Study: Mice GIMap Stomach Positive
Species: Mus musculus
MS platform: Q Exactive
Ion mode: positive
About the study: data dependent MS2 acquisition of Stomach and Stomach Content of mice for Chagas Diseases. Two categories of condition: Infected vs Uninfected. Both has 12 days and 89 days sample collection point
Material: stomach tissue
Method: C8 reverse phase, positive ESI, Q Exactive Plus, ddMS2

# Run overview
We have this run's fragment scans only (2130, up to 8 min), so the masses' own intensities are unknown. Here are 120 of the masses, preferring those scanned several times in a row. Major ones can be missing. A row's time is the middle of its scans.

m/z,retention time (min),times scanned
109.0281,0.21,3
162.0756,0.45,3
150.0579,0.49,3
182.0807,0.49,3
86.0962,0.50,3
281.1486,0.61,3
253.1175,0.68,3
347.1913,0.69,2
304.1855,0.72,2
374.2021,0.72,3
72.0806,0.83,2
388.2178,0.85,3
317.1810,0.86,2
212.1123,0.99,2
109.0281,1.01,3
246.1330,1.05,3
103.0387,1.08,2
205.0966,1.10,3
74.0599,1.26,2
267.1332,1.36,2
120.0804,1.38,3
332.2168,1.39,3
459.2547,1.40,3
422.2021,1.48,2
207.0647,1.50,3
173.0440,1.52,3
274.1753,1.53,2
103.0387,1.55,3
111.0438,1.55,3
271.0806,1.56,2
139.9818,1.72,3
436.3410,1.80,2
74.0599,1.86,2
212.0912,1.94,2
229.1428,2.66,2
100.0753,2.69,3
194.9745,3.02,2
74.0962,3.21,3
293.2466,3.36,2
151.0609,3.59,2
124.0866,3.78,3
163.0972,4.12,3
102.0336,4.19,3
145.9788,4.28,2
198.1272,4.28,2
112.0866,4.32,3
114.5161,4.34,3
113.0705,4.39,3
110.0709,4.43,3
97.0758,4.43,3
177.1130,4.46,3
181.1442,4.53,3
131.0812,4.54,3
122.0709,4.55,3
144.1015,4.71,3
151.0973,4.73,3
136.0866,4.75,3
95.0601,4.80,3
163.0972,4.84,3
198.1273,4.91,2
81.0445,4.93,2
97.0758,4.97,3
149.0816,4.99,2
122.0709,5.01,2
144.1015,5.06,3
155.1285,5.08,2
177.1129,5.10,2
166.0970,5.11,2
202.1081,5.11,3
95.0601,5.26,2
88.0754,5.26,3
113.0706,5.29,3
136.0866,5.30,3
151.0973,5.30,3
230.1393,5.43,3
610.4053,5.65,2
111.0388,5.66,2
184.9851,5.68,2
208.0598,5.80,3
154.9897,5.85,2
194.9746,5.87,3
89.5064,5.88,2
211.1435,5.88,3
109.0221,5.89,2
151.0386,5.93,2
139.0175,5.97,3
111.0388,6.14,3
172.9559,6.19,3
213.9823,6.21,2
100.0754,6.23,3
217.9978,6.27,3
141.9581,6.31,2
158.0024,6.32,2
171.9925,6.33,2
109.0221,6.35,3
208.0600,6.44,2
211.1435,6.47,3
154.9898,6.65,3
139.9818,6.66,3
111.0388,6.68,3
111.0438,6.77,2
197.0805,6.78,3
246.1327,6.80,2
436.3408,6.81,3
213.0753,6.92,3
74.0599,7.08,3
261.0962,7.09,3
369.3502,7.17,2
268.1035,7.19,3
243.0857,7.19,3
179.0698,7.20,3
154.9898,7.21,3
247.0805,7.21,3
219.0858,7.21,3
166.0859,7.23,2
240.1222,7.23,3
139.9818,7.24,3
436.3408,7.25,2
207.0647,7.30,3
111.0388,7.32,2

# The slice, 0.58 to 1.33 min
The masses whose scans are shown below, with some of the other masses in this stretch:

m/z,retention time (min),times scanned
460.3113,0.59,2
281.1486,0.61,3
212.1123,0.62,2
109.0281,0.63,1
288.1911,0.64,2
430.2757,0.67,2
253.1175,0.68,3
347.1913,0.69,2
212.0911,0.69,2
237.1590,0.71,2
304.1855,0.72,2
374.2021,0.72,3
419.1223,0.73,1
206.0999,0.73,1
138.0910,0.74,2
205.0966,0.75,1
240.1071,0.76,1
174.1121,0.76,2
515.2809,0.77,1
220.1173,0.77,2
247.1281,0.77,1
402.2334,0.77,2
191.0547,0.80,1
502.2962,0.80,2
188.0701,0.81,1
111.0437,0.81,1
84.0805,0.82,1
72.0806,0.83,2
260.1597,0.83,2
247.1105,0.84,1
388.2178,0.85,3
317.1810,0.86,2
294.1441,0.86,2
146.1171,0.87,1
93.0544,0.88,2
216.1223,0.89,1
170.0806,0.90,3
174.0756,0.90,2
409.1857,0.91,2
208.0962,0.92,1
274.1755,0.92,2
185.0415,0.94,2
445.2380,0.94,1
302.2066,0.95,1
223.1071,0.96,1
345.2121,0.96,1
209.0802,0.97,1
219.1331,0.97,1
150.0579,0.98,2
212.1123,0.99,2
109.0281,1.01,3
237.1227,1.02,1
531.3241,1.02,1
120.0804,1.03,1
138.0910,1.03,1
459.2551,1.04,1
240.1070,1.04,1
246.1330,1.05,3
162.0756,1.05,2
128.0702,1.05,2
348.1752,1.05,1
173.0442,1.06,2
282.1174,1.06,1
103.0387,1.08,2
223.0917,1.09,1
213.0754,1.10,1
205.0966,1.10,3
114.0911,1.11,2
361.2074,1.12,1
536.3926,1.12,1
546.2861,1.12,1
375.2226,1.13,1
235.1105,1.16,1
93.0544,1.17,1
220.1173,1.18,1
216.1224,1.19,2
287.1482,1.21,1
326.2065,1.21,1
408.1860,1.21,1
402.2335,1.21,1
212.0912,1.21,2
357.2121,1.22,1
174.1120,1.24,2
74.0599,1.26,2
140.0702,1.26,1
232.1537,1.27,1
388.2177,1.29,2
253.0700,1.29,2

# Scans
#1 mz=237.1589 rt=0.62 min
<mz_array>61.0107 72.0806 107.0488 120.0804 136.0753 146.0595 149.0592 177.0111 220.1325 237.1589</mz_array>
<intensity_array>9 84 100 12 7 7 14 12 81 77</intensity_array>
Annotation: Likely N-(4-aminobutyl)-3-(4-hydroxyphenyl)propanimidic acid, NCCCCNC(=O)CCc1ccc(O)cc1 (C13H20N2O2, [M+H]+). Estimated probability 0.73.
Peak formulas, by exact mass: 237.1589 C13H21N2O2+ precursor; 220.1325 C13H18NO2+ loss of NH3; 149.0592 C9H9O2+ from *C(=O)CCc1ccc(O)cc1; 136.0753 C8H10NO+; 120.0804 C8H10N+; 107.0488 C7H7O+ hydroxybenzyl; 72.0806 C4H10N+ from *CCCCN
Structure candidates for C13H20N2O2 [M+H]+, most likely first: N-(4-aminobutyl)-3-(4-hydroxyphenyl)propanimidic acid, NCCCCNC(=O)CCc1ccc(O)cc1 0.73; something else 0.27

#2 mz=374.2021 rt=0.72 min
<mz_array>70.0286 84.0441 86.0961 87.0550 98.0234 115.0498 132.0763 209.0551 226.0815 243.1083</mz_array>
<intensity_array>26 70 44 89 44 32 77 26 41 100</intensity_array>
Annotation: [M+H]+ of C15H27N5O6; a weak lead is Asn-Gln-Ile, CCC(C)C(NC(=O)C(CCC(N)=O)NC(=O)C(N)CC(N)=O)C(=O)O or something close to it. Estimated probability 0.51. Likely class: Polypeptides.
Peak formulas, by exact mass: 243.1083 C9H15N4O4+; 226.0815 C9H12N3O4+; 132.0763 C4H10N3O2+; 115.0498 C4H7N2O2+; 98.0234 C4H4NO2+; 87.0550 C3H7N2O+; 86.0961 C5H12N+; 84.0441 C4H6NO+; 70.0286 C3H4NO+
Structure candidates for C15H27N5O6 [M+H]+, most likely first: Asn-Gln-Ile, CCC(C)C(NC(=O)C(CCC(N)=O)NC(=O)C(N)CC(N)=O)C(=O)O 0.20; Asn-Gln-Leu, CC(C)CC(NC(=O)C(CCC(N)=O)NC(=O)C(N)CC(N)=O)C(=O)O 0.11; something else 0.69

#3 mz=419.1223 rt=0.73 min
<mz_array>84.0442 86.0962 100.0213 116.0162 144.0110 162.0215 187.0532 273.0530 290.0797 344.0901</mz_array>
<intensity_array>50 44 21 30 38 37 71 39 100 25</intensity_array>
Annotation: Ion C15H23N4O8S+, likely [M+H]+ of C15H22N4O8S; structure open. Estimated probability 0.87. Likely class: Carboxylic acids and derivatives.
Peak formulas, by exact mass: 344.0901 C13H18N3O6S+ loss of C2H5NO2; 290.0797 C10H16N3O5S+; 273.0530 C10H13N2O5S+; 162.0215 C5H8NO3S+; 144.0110 C5H6NO2S+; 116.0162 C4H6NOS+; 100.0213 C4H6NS+; 86.0962 C5H12N+; 84.0442 C4H6NO+

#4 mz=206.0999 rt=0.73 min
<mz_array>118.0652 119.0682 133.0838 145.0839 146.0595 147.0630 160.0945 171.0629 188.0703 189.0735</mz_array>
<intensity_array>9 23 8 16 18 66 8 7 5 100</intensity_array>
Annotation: Composition C11H13N2O2+; not identified further. What was isolated is the M+1 isotope of that ion.

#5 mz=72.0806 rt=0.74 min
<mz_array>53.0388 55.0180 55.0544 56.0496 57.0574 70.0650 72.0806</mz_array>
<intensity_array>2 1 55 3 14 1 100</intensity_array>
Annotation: Composition C4H10N+; not identified further. Estimated probability 1.00.
Peak formulas, by exact mass: 72.0806 C4H10N+ precursor; 56.0496 C3H6N+ loss of CH4; 55.0544 C4H7+ loss of NH3

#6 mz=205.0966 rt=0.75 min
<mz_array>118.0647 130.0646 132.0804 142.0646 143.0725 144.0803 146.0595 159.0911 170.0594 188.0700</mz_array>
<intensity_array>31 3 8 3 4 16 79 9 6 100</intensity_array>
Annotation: Tryptophan, C11H12N2O2, [M+H]+, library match (level 2). SMILES NC(Cc1c[nH]c2ccccc12)C(=O)O The spectrum does not separate it from O=C(O)CNCc1c[nH]c2ccccc12. Compound class: Indoles and derivatives.
Peak formulas, by exact mass: 188.0700 C11H10NO2+ loss of NH3; 170.0594 C11H8NO+ loss of H2O + NH3; 159.0911 C10H11N2+ loss of CH2O2; 146.0595 C9H8NO+ loss of C2H5NO; 144.0803 C10H10N+ loss of CH3NO2; 142.0646 C10H8N+ loss of CH5NO2; 132.0804 C9H10N+ loss of C2H3NO2; 130.0646 C9H8N+ loss of C2H5NO2; 118.0647 C8H8N+ loss of C3H5NO2

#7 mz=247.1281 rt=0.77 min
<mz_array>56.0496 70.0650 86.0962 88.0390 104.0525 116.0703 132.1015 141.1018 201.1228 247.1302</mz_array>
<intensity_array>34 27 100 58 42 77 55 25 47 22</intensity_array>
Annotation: [M+H]+ of C10H18N2O5; a weak lead is Asp-Ile, CCC(C)C(NC(=O)C(N)CC(=O)O)C(=O)O or something close to it. Estimated probability 0.62. Likely class: Carboxylic acids and derivatives.
Peak formulas, by exact mass: 247.1302 C10H19N2O5+ precursor; 201.1228 C9H17N2O3+ loss of CH2O2; 141.1018 C7H13N2O+; 132.1015 C6H14NO2+; 116.0703 C5H10NO2+; 88.0390 C3H6NO2+; 86.0962 C5H12N+; 70.0650 C4H8N+; 56.0496 C3H6N+

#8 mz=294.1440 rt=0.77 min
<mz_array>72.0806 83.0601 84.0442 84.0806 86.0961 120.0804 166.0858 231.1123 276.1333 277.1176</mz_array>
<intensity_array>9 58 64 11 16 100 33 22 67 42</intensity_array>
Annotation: [M+H]+ of C14H19N3O4; a weak lead is Gln-Phe, NC(=O)CCC(N)C(=O)NC(Cc1ccccc1)C(=O)O or something close to it. Estimated probability 0.69. Likely class: Carboxylic acids and derivatives.
Peak formulas, by exact mass: 277.1176 C14H17N2O4+ loss of NH3; 276.1333 C14H18N3O3+ loss of H2O; 231.1123 C13H15N2O2+ loss of CH5NO2; 166.0858 C9H12NO2+; 120.0804 C8H10N+; 86.0961 C5H12N+; 84.0806 C5H10N+; 84.0442 C4H6NO+; 83.0601 C4H7N2+; 72.0806 C4H10N+

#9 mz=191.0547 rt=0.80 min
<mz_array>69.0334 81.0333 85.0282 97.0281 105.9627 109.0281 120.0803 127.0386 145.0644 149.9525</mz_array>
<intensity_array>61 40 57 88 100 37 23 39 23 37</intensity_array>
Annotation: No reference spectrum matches. Formula: undetermined. Neutral losses: CH2O2 + H2O to 127.0386. Low-mass fragments fit 127.0386 C6H7O3+, 120.0803 C8H10N+, 97.0281 C5H5O2+, 85.0282 C4H5O2+, 81.0333 C5H5O+, 69.0334 C4H5O+. Possible markers: 120.0803 (phenylalanine immonium).

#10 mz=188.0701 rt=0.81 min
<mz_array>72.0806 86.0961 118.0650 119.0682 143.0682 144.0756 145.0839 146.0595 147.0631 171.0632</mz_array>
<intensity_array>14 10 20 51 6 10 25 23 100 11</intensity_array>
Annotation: Appears at about the same time as scan 6, and together they fit one molecule, C11H12N2O2, as [M+H]+ there and [M+H-NH3]+ here. The ion is then C11H10NO2+.

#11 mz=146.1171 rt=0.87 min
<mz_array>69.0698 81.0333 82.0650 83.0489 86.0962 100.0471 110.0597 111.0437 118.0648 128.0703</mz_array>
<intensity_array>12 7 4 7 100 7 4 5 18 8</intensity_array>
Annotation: Composition C7H16NO2+; not identified further. Estimated probability 1.00. Likely class: Carboxylic acids and derivatives. May be an in-source fragment.
Peak formulas, by exact mass: 86.0962 C5H12N+ loss of C2H4O2; 83.0489 C5H7O+; 82.0650 C5H8N+; 69.0698 C5H9+ loss of C2H7NO2

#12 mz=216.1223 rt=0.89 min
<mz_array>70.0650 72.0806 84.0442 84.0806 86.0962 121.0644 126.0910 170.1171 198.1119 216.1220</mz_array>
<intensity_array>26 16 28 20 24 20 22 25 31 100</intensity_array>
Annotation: Ion C10H18NO4+, likely [M+H]+ of C10H17NO4; structure open. Estimated probability 0.77.
Peak formulas, by exact mass: 216.1220 C10H18NO4+ precursor; 198.1119 C10H16NO3+ loss of H2O; 170.1171 C9H16NO2+ loss of CH2O2; 126.0910 C7H12NO+ loss of C3H6O3; 121.0644 C8H9O+; 86.0962 C5H12N+; 84.0806 C5H10N+; 84.0442 C4H6NO+; 72.0806 C4H10N+; 70.0650 C4H8N+

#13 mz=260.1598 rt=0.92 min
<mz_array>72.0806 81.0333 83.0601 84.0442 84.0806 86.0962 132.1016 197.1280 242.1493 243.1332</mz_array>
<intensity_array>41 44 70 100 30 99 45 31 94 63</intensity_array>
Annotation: Ion C11H22N3O4+, likely [M+H]+ of C11H21N3O4; structure open. Estimated probability 0.94. Likely class: Carboxylic acids and derivatives.
Peak formulas, by exact mass: 243.1332 C11H19N2O4+ loss of NH3; 242.1493 C11H20N3O3+ loss of H2O; 197.1280 C10H17N2O2+ loss of CH5NO2; 132.1016 C6H14NO2+; 86.0962 C5H12N+; 84.0806 C5H10N+; 84.0442 C4H6NO+; 83.0601 C4H7N2+; 81.0333 C5H5O+; 72.0806 C4H10N+
Structure candidates for C11H21N3O4 [M+H]+, most likely first: Gln-Ile, CCC(C)C(NC(=O)C(N)CCC(N)=O)C(=O)O 0.13; Gln-Leu, CC(C)CC(NC(=O)C(N)CCC(N)=O)C(=O)O 0.04; something else 0.83

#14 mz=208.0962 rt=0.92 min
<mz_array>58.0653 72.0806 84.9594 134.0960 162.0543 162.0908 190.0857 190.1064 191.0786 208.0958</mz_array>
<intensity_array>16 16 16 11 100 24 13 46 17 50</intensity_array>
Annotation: Composition C11H14NO3+; not identified further. Estimated probability 0.99.
Peak formulas, by exact mass: 208.0958 C11H14NO3+ precursor; 190.0857 C11H12NO2+ loss of H2O; 162.0908 C10H12NO+ loss of CH2O2; 162.0543 C9H8NO2+ loss of C2H6O; 134.0960 C9H12N+ loss of C2H2O3; 72.0806 C4H10N+; 58.0653 C3H8N+
Structure candidates for C11H13NO3 [M+H]+, most likely first: N-acetylphenylalanine, CC(=O)NC(Cc1ccccc1)C(=O)O 0.41; something else 0.59

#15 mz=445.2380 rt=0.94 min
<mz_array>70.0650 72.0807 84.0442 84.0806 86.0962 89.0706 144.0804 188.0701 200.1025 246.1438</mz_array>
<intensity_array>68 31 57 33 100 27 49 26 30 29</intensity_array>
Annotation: Ion C18H33N6O7+, likely [M+H]+ of C18H32N6O7; structure open. Estimated probability 0.93.
Peak formulas, by exact mass: 246.1438 C10H20N3O4+; 200.1025 C8H14N3O3+; 188.0701 C11H10NO2+; 144.0804 C10H10N+; 89.0706 C3H9N2O+; 86.0962 C5H12N+; 84.0806 C5H10N+; 84.0442 C4H6NO+; 72.0807 C4H10N+; 70.0650 C4H8N+

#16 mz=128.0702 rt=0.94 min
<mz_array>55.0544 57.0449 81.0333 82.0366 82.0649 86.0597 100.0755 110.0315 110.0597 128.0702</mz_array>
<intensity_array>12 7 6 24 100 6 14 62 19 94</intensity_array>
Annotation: Composition C6H10NO2+; not identified further. Estimated probability 1.00.
Peak formulas, by exact mass: 128.0702 C6H10NO2+ precursor; 110.0597 C6H8NO+ loss of H2O; 100.0755 C5H10NO+ loss of CO; 86.0597 C4H8NO+ loss of C2H2O; 82.0649 C5H8N+ loss of CH2O2; 81.0333 C5H5O+ loss of CH5NO; 55.0544 C4H7+ loss of C2H3NO2

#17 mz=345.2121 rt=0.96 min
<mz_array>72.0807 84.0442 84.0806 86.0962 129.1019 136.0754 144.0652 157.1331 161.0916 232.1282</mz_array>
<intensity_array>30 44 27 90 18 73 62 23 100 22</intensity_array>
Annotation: Ion C15H29N4O5+, likely [M+H]+ of C15H28N4O5; structure open. Estimated probability 0.99.
Peak formulas, by exact mass: 232.1282 C9H18N3O4+; 161.0916 C6H13N2O3+; 157.1331 C8H17N2O+; 144.0652 C6H10NO3+; 136.0754 C8H10NO+; 129.1019 C6H13N2O+; 86.0962 C5H12N+; 84.0806 C5H10N+; 84.0442 C4H6NO+; 72.0807 C4H10N+

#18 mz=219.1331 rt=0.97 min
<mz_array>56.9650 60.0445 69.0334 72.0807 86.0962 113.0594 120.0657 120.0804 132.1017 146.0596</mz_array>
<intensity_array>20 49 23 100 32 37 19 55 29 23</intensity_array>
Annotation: Ion C9H19N2O4+, likely [M+H]+ of C9H18N2O4; structure open. Estimated probability 0.99. Likely class: Carboxylic acids and derivatives.
Peak formulas, by exact mass: 132.1017 C6H14NO2+ loss of C3H5NO2; 120.0804 C8H10N+; 120.0657 C4H10NO3+ loss of C5H9NO; 113.0594 C6H9O2+; 86.0962 C5H12N+; 72.0807 C4H10N+; 69.0334 C4H5O+; 60.0445 C2H6NO+
Structure candidates for C9H18N2O4 [M+H]+, most likely first: Serylleucine, CC(C)CC(NC(=O)C(N)CO)C(=O)O 0.07; valylthreonine, CC(C)C(N)C(=O)NC(C(=O)O)C(C)O 0.04; something else 0.89

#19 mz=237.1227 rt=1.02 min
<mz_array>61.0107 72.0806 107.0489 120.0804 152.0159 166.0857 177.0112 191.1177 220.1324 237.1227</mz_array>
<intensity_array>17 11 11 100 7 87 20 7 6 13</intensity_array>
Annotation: Ion C12H17N2O3+, likely [M+H]+ of C12H16N2O3; structure open. Estimated probability 0.95. Likely class: Carboxylic acids and derivatives.
Peak formulas, by exact mass: 237.1227 C12H17N2O3+ precursor; 191.1177 C11H15N2O+ loss of CH2O2; 166.0857 C9H12NO2+ loss of C3H5NO; 120.0804 C8H10N+; 107.0489 C7H7O+; 72.0806 C4H10N+
Structure candidates for C12H16N2O3 [M+H]+, most likely first: Ala-phe, CC(N)C(=O)NC(Cc1ccccc1)C(=O)O 0.29; beta-Ala-Phe, NCCC(=O)NC(Cc1ccccc1)C(=O)O 0.04; something else 0.67

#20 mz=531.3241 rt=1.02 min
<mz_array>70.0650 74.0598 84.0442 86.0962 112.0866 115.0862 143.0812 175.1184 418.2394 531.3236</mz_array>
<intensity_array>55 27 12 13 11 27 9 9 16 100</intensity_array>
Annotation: Ion C22H43N8O7+, likely [M+H]+ of C22H42N8O7; structure open. Estimated probability 0.93.
Peak formulas, by exact mass: 531.3236 C22H43N8O7+ precursor; 418.2394 C16H32N7O6+; 175.1184 C6H15N4O2+; 143.0812 C6H11N2O2+; 115.0862 C5H11N2O+; 112.0866 C5H10N3+; 86.0962 C5H12N+; 84.0442 C4H6NO+; 74.0598 C3H8NO+; 70.0650 C4H8N+
Structure candidates for C22H42N8O7 [M+H]+, most likely first: CC(C)CC(NC(=O)C(CCCNC(=N)N)NC(=O)C(NC(=O)C(C)NC(=O)C(C)N)C(C)O)C(=O)O (in silico) 0.08; CCC(C)C(NC(=O)C(CCCNC(=N)N)NC(=O)C(NC(=O)C(C)NC(=O)C(C)N)C(C)O)C(=O)O (in silico) 0.04; something else 0.88

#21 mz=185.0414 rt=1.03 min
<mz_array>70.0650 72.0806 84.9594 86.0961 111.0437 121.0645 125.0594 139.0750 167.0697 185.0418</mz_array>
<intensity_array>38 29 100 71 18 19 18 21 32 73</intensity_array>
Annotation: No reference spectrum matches. Formula: undetermined.

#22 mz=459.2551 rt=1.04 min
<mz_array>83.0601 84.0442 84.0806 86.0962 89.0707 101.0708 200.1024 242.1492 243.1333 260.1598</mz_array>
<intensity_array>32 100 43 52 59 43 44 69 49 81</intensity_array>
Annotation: Ion C19H35N6O7+, likely [M+H]+ of C19H34N6O7; structure open. Estimated probability 1.00. Likely class: Polypeptides.
Peak formulas, by exact mass: 260.1598 C11H22N3O4+; 243.1333 C11H19N2O4+; 242.1492 C11H20N3O3+; 200.1024 C8H14N3O3+; 101.0708 C4H9N2O+; 89.0707 C3H9N2O+; 86.0962 C5H12N+; 84.0806 C5H10N+; 84.0442 C4H6NO+; 83.0601 C4H7N2+
Structure candidates for C19H34N6O7 [M+H]+, most likely first: CC(C)CC(NC(=O)C(CCC(N)=O)NC(=O)C(CCC(N)=O)NC(=O)C(C)N)C(=O)O (in silico) 0.15; CCC(C)C(NC(=O)C(CCC(N)=O)NC(=O)C(CCC(N)=O)NC(=O)C(C)N)C(=O)O (in silico) 0.05; something else 0.80

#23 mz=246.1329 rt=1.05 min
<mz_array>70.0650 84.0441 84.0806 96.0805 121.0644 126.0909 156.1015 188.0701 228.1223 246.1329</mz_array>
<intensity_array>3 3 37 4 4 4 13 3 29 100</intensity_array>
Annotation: Composition C11H20NO5+; not identified further. Estimated probability 0.99.
Peak formulas, by exact mass: 246.1329 C11H20NO5+ precursor; 228.1223 C11H18NO4+ loss of H2O; 156.1015 C8H14NO2+ loss of C3H6O3; 126.0909 C7H12NO+; 121.0644 C8H9O+; 96.0805 C6H10N+; 84.0806 C5H10N+; 84.0441 C4H6NO+; 70.0650 C4H8N+

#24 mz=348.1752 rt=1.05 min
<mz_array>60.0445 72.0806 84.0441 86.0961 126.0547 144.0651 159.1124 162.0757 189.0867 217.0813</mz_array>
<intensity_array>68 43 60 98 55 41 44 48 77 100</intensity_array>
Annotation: Ion C14H26N3O7+, likely [M+H]+ of C14H25N3O7; structure open. Estimated probability 0.95.
Peak formulas, by exact mass: 217.0813 C8H13N2O5+; 189.0867 C7H13N2O4+; 162.0757 C6H12NO4+; 159.1124 C7H15N2O2+; 144.0651 C6H10NO3+; 126.0547 C6H8NO2+; 86.0961 C5H12N+; 84.0441 C4H6NO+; 72.0806 C4H10N+; 60.0445 C2H6NO+

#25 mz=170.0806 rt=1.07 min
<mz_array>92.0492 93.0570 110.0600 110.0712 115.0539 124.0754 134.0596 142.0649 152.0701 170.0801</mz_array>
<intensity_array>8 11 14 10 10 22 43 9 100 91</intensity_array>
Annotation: Composition C8H12NO3+; not identified further. Estimated probability 0.99.
Peak formulas, by exact mass: 170.0801 C8H12NO3+ precursor; 152.0701 C8H10NO2+ loss of H2O; 134.0596 C8H8NO+ loss of 2 H2O; 124.0754 C7H10NO+ loss of CH2O2; 110.0600 C6H8NO+ loss of C2H4O2; 93.0570 C6H7N+•; 92.0492 C6H6N+ loss of C2H6O3

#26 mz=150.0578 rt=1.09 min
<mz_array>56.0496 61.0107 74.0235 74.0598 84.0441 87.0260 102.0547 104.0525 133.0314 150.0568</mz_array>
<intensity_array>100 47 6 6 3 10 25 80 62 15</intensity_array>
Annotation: [M+H]+, C5H11NO2S, O=C(O)C(N)CCSC, Methionine [level 2]. Belongs to Carboxylic acids and derivatives.
Peak formulas, by exact mass: 150.0568 C5H12NO2S+ precursor; 133.0314 C5H9O2S+ loss of NH3; 104.0525 C4H10NS+ loss of CH2O2; 102.0547 C4H8NO2+ loss of CH4S; 87.0260 C4H7S+ loss of CH5NO2; 84.0441 C4H6NO+; 74.0598 C3H8NO+ loss of C2H4OS; 74.0235 C2H4NO2+ loss of C3H8S; 61.0107 C2H5S+ loss of C3H7NO2; 56.0496 C3H6N+ loss of C2H6O2S

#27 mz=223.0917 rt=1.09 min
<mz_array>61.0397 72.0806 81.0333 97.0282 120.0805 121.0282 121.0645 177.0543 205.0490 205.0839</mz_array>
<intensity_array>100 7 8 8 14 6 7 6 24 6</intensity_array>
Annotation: Ion C7H15N2O6+, likely [M+H]+ of C7H14N2O6; structure open. Estimated probability 0.92. Likely class: Organooxygen compounds.
Peak formulas, by exact mass: 97.0282 C5H5O2+; 81.0333 C5H5O+; 72.0806 C4H10N+
Structure candidates for C7H14N2O6 [M+H]+, most likely first: NC(=O)NC1OC(CO)C(O)C(O)C1O 0.10; N=C(N)OC1OC(CO)C(O)C(O)C1O (in silico) 0.03; something else 0.87

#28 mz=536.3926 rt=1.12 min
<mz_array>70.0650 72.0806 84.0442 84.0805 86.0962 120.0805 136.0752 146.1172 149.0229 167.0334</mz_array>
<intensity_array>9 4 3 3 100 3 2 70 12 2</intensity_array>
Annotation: Tentative composition C31H54NO6+. Estimated probability 0.75.
Peak formulas, by exact mass: 149.0229 C8H5O3+; 146.1172 C7H16NO2+; 86.0962 C5H12N+; 70.0650 C4H8N+

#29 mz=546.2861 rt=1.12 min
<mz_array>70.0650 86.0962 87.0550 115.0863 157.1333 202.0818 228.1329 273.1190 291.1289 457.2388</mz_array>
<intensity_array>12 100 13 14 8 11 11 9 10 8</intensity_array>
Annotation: Ion C22H40N7O9+, likely [M+H]+ of C22H39N7O9; structure open. Estimated probability 0.98. Likely class: Polypeptides.
Peak formulas, by exact mass: 457.2388 C19H33N6O7+ loss of C3H7NO2; 291.1289 C10H19N4O6+; 273.1190 C10H17N4O5+; 228.1329 C10H18N3O3+; 202.0818 C7H12N3O4+; 157.1333 C8H17N2O+; 115.0863 C5H11N2O+; 87.0550 C3H7N2O+; 86.0962 C5H12N+; 70.0650 C4H8N+
Structure candidates for C22H39N7O9 [M+H]+, most likely first: CC(C)CC(NC(=O)C(C)NC(=O)C(C)N)C(=O)NC(CC(N)=O)C(=O)NC(CO)C(=O)NC(C)C(=O)O (in silico) 0.14; something else 0.86

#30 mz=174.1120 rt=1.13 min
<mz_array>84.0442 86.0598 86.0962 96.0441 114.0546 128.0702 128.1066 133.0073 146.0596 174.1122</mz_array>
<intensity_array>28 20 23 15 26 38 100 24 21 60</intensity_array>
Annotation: Ion C8H16NO3+, likely [M+H]+ of C8H15NO3; structure open. Estimated probability 0.91.
Peak formulas, by exact mass: 174.1122 C8H16NO3+ precursor; 128.1066 C7H14NO+ loss of CH2O2; 128.0702 C6H10NO2+ loss of C2H6O; 114.0546 C5H8NO2+ loss of C3H8O; 96.0441 C5H6NO+; 86.0962 C5H12N+ loss of C3H4O3; 86.0598 C4H8NO+ loss of C4H8O2; 84.0442 C4H6NO+ loss of C4H10O2
Structure candidates for C8H15NO3 [M+H]+, most likely first: 3-methyl-2-(propanoylamino)butanoic acid, CCC(=O)NC(C(=O)O)C(C)C 0.09; N-acetyl-l-leucine, CC(=O)NC(CC(C)C)C(=O)O 0.03; something else 0.88

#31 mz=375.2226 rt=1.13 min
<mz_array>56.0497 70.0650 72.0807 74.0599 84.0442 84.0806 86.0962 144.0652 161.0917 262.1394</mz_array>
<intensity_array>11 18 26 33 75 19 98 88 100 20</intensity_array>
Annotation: Ion C16H31N4O6+, likely [M+H]+ of C16H30N4O6; structure open. Estimated probability 0.96.
Peak formulas, by exact mass: 262.1394 C10H20N3O5+; 161.0917 C6H13N2O3+; 144.0652 C6H10NO3+; 86.0962 C5H12N+; 84.0806 C5H10N+; 84.0442 C4H6NO+; 74.0599 C3H8NO+; 72.0807 C4H10N+; 70.0650 C4H8N+; 56.0497 C3H6N+

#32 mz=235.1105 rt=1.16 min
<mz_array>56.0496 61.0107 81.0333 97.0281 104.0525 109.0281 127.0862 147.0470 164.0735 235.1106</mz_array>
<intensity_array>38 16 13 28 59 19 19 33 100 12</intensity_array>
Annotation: Ion C9H19N2O3S+, likely [M+H]+ of C9H18N2O3S; structure open. Estimated probability 0.96. Likely class: Carboxylic acids and derivatives.
Peak formulas, by exact mass: 235.1106 C9H19N2O3S+ precursor; 164.0735 C6H14NO2S+ loss of C3H5NO; 147.0470 C6H11O2S+ loss of C3H8N2O; 127.0862 C6H11N2O+; 109.0281 C6H5O2+; 104.0525 C4H10NS+; 97.0281 C5H5O2+; 81.0333 C5H5O+; 61.0107 C2H5S+; 56.0496 C3H6N+
Structure candidates for C9H18N2O3S [M+H]+, most likely first: COC(=O)C(CCSC)NC(=O)C(C)N (in silico) 0.20; something else 0.80

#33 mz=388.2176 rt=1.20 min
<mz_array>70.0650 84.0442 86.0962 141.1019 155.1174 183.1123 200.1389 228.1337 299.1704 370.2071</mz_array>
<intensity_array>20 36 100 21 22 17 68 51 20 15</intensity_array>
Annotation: Ion C16H30N5O6+, likely [M+H]+ of C16H29N5O6; structure open. Estimated probability 0.99.
Peak formulas, by exact mass: 370.2071 C16H28N5O5+ loss of H2O; 299.1704 C13H23N4O4+ loss of C3H7NO2; 228.1337 C10H18N3O3+; 200.1389 C9H18N3O2+; 183.1123 C9H15N2O2+; 155.1174 C8H15N2O+; 141.1019 C7H13N2O+; 86.0962 C5H12N+; 84.0442 C4H6NO+; 70.0650 C4H8N+

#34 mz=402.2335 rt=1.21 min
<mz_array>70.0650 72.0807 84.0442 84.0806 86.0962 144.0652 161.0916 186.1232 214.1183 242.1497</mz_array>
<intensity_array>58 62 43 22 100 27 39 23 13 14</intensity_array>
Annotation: Ion C17H32N5O6+, likely [M+H]+ of C17H31N5O6; structure open. Estimated probability 0.95. Likely class: Polypeptides.
Peak formulas, by exact mass: 242.1497 C11H20N3O3+; 214.1183 C9H16N3O3+; 186.1232 C8H16N3O2+; 161.0916 C6H13N2O3+; 144.0652 C6H10NO3+; 86.0962 C5H12N+; 84.0806 C5H10N+; 84.0442 C4H6NO+; 72.0807 C4H10N+; 70.0650 C4H8N+

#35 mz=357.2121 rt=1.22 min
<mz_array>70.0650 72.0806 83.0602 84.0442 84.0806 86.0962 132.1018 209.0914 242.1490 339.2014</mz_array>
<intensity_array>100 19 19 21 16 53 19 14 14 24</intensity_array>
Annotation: Ion C16H29N4O5+, likely [M+H]+ of C16H28N4O5; structure open. Estimated probability 0.98.
Peak formulas, by exact mass: 339.2014 C16H27N4O4+ loss of H2O; 242.1490 C11H20N3O3+; 209.0914 C10H13N2O3+; 132.1018 C6H14NO2+; 86.0962 C5H12N+; 84.0806 C5H10N+; 84.0442 C4H6NO+; 83.0602 C4H7N2+; 72.0806 C4H10N+; 70.0650 C4H8N+
Structure candidates for C16H28N4O5 [M+H]+, most likely first: Gln-Pro-Ile, CCC(C)C(NC(=O)C1CCCN1C(=O)C(N)CCC(N)=O)C(=O)O 0.11; Gln-Ile-Pro, CCC(C)C(NC(=O)C(N)CCC(N)=O)C(=O)N1CCCC1C(=O)O 0.06; something else 0.83

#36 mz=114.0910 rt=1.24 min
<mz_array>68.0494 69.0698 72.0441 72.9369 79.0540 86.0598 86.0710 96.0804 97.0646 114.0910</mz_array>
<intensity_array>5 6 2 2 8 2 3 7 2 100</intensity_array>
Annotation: Composition C6H12NO+; not identified further. Estimated probability 1.00.
Peak formulas, by exact mass: 114.0910 C6H12NO+ precursor; 97.0646 C6H9O+ loss of NH3; 96.0804 C6H10N+ loss of H2O; 86.0598 C4H8NO+ loss of C2H4; 79.0540 C6H7+ loss of H2O + NH3; 72.0441 C3H6NO+ loss of C3H6; 69.0698 C5H9+ loss of CH3NO; 68.0494 C4H6N+ loss of C2H6O

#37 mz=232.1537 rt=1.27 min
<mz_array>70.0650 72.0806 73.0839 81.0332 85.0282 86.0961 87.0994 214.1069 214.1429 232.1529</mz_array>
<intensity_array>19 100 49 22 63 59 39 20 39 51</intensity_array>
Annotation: Lipid: CAR 4:0 (C11H21NO4, [M+H]+). The spectrum gives chain length, not branching or attachment site.
Peak formulas, by exact mass: 232.1529 C11H22NO4+ precursor; 214.1429 C11H20NO3+ loss of H2O; 86.0961 C5H12N+; 85.0282 C4H5O2+; 81.0332 C5H5O+; 72.0806 C4H10N+; 70.0650 C4H8N+

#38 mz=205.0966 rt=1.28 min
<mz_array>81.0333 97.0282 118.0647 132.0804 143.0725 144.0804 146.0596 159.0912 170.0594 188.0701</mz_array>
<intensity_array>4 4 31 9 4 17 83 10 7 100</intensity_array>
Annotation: C11H12N2O2, seen as [M+H]+. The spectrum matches Tryptophan, NC(Cc1c[nH]c2ccccc12)C(=O)O (MSI level 2). The isomer O=C(O)CNCc1c[nH]c2ccccc12 fits about as well. (Indoles and derivatives).
Peak formulas, by exact mass: 188.0701 C11H10NO2+ loss of NH3; 170.0594 C11H8NO+ loss of H2O + NH3; 159.0912 C10H11N2+ loss of CH2O2; 146.0596 C9H8NO+ loss of C2H5NO; 144.0804 C10H10N+ loss of CH3NO2; 132.0804 C9H10N+ loss of C2H3NO2; 118.0647 C8H8N+ loss of C3H5NO2

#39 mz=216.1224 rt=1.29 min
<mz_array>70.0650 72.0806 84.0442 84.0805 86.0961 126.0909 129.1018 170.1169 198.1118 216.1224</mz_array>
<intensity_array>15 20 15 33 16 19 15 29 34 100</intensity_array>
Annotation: Ion C10H18NO4+, likely [M+H]+ of C10H17NO4; structure open. Estimated probability 0.82.
Peak formulas, by exact mass: 216.1224 C10H18NO4+ precursor; 198.1118 C10H16NO3+ loss of H2O; 170.1169 C9H16NO2+ loss of CH2O2; 126.0909 C7H12NO+ loss of C3H6O3; 86.0961 C5H12N+; 84.0805 C5H10N+; 84.0442 C4H6NO+; 72.0806 C4H10N+; 70.0650 C4H8N+
Structure candidates for C10H17NO4 [M+H]+, most likely first: 1-(2-hydroxy-3-methylbutanoyl)pyrrolidine-2-carboxylic acid, CC(C)C(O)C(=O)N1CCCC1C(=O)O 0.06; 3-methyl-2-(4-oxopentanoylamino)butanoic acid, CC(=O)CCC(=O)NC(C(=O)O)C(C)C 0.04; something else 0.90

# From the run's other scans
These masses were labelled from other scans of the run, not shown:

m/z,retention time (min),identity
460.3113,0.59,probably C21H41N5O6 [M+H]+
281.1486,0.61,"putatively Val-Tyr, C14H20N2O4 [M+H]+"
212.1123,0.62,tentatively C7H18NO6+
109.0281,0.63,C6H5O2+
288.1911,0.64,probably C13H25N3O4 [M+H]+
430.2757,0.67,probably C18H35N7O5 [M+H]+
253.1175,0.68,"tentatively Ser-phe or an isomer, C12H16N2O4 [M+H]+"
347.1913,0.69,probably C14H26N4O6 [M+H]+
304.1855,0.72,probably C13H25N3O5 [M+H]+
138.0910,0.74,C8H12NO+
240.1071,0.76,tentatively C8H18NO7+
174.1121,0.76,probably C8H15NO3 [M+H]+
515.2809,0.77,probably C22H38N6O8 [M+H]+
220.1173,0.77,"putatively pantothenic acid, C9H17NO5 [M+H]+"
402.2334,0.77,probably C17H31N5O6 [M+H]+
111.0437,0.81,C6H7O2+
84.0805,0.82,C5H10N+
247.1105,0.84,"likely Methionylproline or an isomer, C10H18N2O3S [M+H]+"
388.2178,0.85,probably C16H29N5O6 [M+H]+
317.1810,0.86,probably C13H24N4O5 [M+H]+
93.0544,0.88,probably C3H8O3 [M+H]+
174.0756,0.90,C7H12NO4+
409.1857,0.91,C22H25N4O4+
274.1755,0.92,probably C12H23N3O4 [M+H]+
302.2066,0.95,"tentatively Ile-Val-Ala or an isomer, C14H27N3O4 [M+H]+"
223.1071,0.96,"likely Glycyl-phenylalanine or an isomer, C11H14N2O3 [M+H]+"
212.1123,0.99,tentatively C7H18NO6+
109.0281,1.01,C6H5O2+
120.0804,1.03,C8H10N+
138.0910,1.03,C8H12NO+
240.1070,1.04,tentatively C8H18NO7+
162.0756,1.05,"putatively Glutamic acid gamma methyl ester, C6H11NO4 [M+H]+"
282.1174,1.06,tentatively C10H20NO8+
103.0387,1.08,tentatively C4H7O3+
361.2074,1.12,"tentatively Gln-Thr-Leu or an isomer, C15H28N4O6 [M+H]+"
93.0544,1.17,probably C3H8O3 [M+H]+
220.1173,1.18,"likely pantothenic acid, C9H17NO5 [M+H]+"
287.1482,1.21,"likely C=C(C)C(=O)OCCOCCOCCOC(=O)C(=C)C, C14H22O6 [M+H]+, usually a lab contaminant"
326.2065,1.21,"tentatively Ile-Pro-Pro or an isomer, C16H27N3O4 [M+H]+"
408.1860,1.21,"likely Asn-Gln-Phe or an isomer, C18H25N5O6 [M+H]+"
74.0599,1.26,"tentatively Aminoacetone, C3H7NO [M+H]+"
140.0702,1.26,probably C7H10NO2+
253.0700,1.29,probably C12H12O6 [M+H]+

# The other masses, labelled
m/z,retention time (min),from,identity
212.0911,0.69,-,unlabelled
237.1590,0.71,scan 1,"likely N-(4-aminobutyl)-3-(4-hydroxyphenyl)propanimidic acid, C13H20N2O2 [M+H]+"
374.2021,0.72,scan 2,"tentatively Asn-Gln-Ile or an isomer, C15H27N5O6 [M+H]+"
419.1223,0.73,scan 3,probably C15H22N4O8S [M+H]+
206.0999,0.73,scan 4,perhaps an isotope peak of C11H13N2O2+
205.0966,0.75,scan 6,"putatively Tryptophan or an isomer, C11H12N2O2 [M+H]+"
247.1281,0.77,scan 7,"tentatively Asp-Ile or an isomer, C10H18N2O5 [M+H]+"
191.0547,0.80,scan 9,unlabelled
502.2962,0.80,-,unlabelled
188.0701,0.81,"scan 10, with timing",probably [M+H-NH3]+ of the molecule that gives 205.0966 (putatively Tryptophan or an isomer)
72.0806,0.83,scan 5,C4H10N+
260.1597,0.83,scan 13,probably C11H21N3O4 [M+H]+
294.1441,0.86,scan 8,"tentatively Gln-Phe or an isomer, C14H19N3O4 [M+H]+"
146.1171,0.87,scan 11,C7H16NO2+
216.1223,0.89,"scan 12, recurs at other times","probably C10H17NO4 [M+H]+ (perhaps background, or a peak's tail)"
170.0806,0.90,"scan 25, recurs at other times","C8H12NO3+ (perhaps background, or a peak's tail)"
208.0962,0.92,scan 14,C11H14NO3+
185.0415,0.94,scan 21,unlabelled
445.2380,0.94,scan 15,probably C18H32N6O7 [M+H]+
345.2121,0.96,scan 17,probably C15H28N4O5 [M+H]+
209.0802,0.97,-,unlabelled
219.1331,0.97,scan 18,probably C9H18N2O4 [M+H]+
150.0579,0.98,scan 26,"putatively Methionine, C5H11NO2S [M+H]+"
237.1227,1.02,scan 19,probably C12H16N2O3 [M+H]+
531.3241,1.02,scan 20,probably C22H42N8O7 [M+H]+
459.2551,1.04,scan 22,probably C19H34N6O7 [M+H]+
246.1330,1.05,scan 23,C11H20NO5+
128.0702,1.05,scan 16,C6H10NO2+
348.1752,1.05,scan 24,probably C14H25N3O7 [M+H]+
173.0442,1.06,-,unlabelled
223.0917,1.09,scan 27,probably C7H14N2O6 [M+H]+
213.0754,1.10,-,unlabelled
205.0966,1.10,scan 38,"putatively Tryptophan or an isomer, C11H12N2O2 [M+H]+"
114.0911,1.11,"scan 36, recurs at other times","C6H12NO+ (perhaps background, or a peak's tail)"
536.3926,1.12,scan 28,tentatively C31H54NO6+
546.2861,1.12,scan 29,probably C22H39N7O9 [M+H]+
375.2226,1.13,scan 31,probably C16H30N4O6 [M+H]+
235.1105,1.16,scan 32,probably C9H18N2O3S [M+H]+
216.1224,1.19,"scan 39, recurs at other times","probably C10H17NO4 [M+H]+ (perhaps background, or a peak's tail)"
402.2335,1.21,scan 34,probably C17H31N5O6 [M+H]+
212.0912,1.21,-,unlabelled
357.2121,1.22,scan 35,probably C16H28N4O5 [M+H]+
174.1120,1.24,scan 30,probably C8H15NO3 [M+H]+
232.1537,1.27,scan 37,"CAR 4:0, C11H21NO4 [M+H]+"
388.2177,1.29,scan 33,probably C16H29N5O6 [M+H]+

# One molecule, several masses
- At 0.75 min, 2 masses probably come from one molecule, putatively Tryptophan or an isomer (C11H12N2O2): 205.0966 [M+H]+ and 188.0701 [M+H-NH3]+.